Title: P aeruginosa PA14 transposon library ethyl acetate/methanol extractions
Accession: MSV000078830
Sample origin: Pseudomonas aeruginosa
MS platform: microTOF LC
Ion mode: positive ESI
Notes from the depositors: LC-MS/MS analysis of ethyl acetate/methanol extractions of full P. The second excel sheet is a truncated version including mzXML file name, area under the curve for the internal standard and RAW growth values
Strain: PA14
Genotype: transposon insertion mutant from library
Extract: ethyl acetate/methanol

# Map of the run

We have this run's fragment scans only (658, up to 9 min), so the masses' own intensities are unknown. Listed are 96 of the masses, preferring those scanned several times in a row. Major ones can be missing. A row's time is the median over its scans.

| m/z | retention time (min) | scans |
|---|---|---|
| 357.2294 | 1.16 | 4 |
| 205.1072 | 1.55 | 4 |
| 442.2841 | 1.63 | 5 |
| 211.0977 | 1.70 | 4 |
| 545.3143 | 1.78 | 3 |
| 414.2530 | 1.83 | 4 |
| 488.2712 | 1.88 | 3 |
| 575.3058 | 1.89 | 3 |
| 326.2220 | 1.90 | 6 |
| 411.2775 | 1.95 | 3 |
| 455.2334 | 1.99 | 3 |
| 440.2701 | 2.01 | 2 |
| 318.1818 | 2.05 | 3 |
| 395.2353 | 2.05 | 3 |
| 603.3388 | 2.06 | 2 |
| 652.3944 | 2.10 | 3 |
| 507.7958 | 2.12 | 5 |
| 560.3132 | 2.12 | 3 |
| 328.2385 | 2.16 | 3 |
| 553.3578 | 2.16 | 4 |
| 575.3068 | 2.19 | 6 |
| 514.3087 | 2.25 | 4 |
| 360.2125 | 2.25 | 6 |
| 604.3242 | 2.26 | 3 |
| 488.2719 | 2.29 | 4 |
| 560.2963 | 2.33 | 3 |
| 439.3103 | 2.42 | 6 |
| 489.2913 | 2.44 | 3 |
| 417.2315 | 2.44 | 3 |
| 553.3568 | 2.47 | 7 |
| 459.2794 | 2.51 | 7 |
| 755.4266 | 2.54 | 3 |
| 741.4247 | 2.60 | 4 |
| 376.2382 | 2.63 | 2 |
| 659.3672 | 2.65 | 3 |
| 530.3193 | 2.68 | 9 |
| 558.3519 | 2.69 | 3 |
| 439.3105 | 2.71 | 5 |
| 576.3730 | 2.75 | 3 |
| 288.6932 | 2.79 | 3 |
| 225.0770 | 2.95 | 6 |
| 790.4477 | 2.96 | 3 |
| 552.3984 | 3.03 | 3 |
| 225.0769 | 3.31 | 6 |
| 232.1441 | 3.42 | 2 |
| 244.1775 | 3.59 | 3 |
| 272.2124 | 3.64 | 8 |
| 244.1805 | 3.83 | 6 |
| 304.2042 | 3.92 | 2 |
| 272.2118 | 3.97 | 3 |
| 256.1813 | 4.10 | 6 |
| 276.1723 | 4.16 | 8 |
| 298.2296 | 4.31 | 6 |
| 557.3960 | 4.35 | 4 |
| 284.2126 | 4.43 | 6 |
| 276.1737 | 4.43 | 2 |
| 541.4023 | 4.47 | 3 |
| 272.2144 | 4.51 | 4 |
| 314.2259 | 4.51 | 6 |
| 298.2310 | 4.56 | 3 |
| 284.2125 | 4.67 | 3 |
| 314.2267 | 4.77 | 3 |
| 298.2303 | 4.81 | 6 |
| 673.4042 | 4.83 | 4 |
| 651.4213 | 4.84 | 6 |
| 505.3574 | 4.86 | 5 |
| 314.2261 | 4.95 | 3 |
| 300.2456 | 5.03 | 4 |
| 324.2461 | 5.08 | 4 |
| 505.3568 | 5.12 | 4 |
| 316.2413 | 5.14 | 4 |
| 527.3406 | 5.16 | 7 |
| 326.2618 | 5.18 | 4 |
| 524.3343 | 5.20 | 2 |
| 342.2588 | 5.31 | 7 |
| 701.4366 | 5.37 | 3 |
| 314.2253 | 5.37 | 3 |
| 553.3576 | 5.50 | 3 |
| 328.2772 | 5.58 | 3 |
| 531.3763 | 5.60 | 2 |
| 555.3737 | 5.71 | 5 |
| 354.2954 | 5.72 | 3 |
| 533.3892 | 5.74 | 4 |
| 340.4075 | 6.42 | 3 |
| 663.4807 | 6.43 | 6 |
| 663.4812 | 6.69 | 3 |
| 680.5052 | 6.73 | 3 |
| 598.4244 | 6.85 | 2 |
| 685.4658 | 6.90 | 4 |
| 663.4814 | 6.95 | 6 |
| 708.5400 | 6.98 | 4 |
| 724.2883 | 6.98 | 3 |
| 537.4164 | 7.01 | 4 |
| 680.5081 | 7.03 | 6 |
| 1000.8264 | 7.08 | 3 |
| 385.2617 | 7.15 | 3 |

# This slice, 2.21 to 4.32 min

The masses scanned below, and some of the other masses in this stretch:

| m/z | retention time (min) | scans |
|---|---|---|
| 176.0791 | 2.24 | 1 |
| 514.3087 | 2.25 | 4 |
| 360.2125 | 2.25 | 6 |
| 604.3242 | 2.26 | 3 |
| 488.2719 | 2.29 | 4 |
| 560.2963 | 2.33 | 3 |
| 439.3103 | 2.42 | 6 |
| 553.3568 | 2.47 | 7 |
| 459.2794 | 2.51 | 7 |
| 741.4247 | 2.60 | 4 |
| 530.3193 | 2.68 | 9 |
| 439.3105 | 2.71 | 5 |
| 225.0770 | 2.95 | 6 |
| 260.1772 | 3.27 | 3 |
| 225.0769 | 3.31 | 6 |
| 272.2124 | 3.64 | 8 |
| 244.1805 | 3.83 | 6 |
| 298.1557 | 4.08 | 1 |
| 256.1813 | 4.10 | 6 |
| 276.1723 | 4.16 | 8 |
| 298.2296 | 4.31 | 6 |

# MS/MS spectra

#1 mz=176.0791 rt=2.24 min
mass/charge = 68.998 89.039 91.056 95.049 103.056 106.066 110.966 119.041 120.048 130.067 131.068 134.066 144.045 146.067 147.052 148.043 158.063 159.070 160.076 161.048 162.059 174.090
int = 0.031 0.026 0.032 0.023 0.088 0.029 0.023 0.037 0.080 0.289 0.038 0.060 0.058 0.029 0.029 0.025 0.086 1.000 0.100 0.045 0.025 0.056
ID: Likely calcium adduct ion: CaC9H14N+.

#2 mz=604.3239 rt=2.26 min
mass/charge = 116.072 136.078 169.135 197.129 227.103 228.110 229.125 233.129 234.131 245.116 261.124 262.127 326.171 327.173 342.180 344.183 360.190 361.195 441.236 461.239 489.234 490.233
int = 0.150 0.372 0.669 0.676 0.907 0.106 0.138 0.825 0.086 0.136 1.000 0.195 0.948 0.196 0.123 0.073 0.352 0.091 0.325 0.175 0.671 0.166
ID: Tentatively CC(C)C(N)C(=O)N1CCCC1C(=O)NC(Cc1ccc(O)cc1)C(=O)N1CCCC1C(=O)NC(CCC(N)=O)C(=O)O or a related isomer (C29H42N6O8, [M+H]+). The selected precursor is its M+1 isotope peak.

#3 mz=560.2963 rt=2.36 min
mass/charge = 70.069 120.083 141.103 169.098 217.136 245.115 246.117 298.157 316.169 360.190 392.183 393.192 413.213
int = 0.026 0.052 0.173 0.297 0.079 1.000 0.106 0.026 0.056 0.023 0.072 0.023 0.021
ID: Ion C24H42N5O10+, likely [M+H]+ of C24H41N5O10; structure open. Class: Polypeptides. This scan alone may not settle the call.
Fragment ions:
- 141.103 C7H13N2O+
- 169.098 C8H13N2O2+
- 217.136 C13H17N2O+
- 316.169 C10H26N3O8+
Candidates for C24H41N5O10 [M+H]+, with the chance of each:
- CCC(C)C(NC(=O)C(CCC(=O)O)NC(=O)C(N)C(C)O)C(=O)N1CCCC1C(=O)NC(C(=O)O)C(C)O (in silico), p=0.10
- CC(C)CC(NC(=O)C(CCC(=O)O)NC(=O)C(N)C(C)O)C(=O)N1CCCC1C(=O)NC(C(=O)O)C(C)O (in silico), p=0.06
- something else, p=0.84

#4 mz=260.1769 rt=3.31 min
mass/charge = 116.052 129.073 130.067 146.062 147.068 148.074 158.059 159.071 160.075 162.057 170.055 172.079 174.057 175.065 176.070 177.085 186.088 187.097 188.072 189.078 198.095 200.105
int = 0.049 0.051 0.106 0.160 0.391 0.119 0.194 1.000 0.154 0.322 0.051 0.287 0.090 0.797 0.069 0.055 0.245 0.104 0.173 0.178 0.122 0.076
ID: Ion formula probably C15H22N3O+. The call may need more than this one scan.

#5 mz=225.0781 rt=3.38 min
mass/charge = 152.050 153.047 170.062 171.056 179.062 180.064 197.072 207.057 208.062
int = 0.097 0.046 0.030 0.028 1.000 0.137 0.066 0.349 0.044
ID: Ion formula probably C12H9N4O+.

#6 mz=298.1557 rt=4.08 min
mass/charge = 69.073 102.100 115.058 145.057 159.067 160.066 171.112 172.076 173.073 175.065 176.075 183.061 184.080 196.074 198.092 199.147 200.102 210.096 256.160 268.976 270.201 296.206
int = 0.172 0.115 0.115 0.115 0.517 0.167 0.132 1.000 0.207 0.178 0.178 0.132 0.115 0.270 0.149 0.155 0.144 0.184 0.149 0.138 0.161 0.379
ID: Ion formula probably C17H20N3O2+.
Fragment ions:
- 171.112 C8H15N2O2+ loss of C9H5N
- 172.076 C11H10NO+ loss of C6H10N2O
- 173.073 C10H9N2O+ loss of C7H11NO
- 196.074 C13H10NO+ loss of C4H10N2O
- 198.092 C13H12NO+ loss of C4H8N2O
- 199.147 C15H19+ loss of C2HN3O2

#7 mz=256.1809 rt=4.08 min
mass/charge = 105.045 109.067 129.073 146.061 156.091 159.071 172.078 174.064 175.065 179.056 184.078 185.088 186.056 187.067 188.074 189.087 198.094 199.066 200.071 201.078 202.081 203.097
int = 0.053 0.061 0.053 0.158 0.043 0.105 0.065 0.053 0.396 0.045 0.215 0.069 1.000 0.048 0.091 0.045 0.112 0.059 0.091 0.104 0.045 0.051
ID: Likely calcium adduct ion: CaC12H28N2O+.

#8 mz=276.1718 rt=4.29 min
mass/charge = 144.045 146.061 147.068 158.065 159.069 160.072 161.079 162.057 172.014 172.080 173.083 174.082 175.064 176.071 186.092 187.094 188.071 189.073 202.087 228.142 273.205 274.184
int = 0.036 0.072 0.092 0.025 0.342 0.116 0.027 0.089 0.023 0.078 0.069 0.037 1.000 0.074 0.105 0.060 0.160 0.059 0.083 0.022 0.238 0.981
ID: Ion formula probably C15H22N3O2+. The call may need more than this one scan.
Fragment ions:
- 146.061 C9H8NO+ loss of C6H14N2O
- 176.071 C10H10NO2+ loss of C5H12N2
- 186.092 C12H12NO+ loss of C3H10N2O
- 188.071 C11H10NO2+ loss of C4H12N2
- 202.087 C12H12NO2+ loss of C3H10N2
Candidates for C15H21N3O2 [M+H]+, with the chance of each:
- 3-(4-aminobutyl)-6-benzylpiperazine-2,5-dione, NCCCCC1NC(=O)C(Cc2ccccc2)NC1=O, p=0.12
- something else, p=0.88

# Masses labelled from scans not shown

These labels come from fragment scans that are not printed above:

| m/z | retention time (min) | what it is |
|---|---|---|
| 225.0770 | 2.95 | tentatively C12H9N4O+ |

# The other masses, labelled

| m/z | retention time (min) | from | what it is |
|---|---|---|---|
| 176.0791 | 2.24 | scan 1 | probably a calcium adduct ion |
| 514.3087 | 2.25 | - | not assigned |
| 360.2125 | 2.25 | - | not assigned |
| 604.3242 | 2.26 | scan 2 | perhaps an isotope peak of C29H43N6O8+ |
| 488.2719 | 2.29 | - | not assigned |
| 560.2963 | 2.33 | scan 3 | probably C24H41N5O10 [M+H]+ |
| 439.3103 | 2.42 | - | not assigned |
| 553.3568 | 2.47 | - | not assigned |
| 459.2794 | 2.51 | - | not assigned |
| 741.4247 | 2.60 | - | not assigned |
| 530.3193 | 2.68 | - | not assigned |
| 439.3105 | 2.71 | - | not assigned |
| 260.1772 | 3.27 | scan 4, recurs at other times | tentatively C15H22N3O+ (perhaps background, or a peak's tail) |
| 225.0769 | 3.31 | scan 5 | tentatively C12H9N4O+ |
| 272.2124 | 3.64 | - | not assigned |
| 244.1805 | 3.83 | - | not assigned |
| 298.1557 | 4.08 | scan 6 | tentatively C17H20N3O2+ |
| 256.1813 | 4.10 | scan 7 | probably a calcium adduct ion |
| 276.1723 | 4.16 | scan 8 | tentatively C15H22N3O2+ |
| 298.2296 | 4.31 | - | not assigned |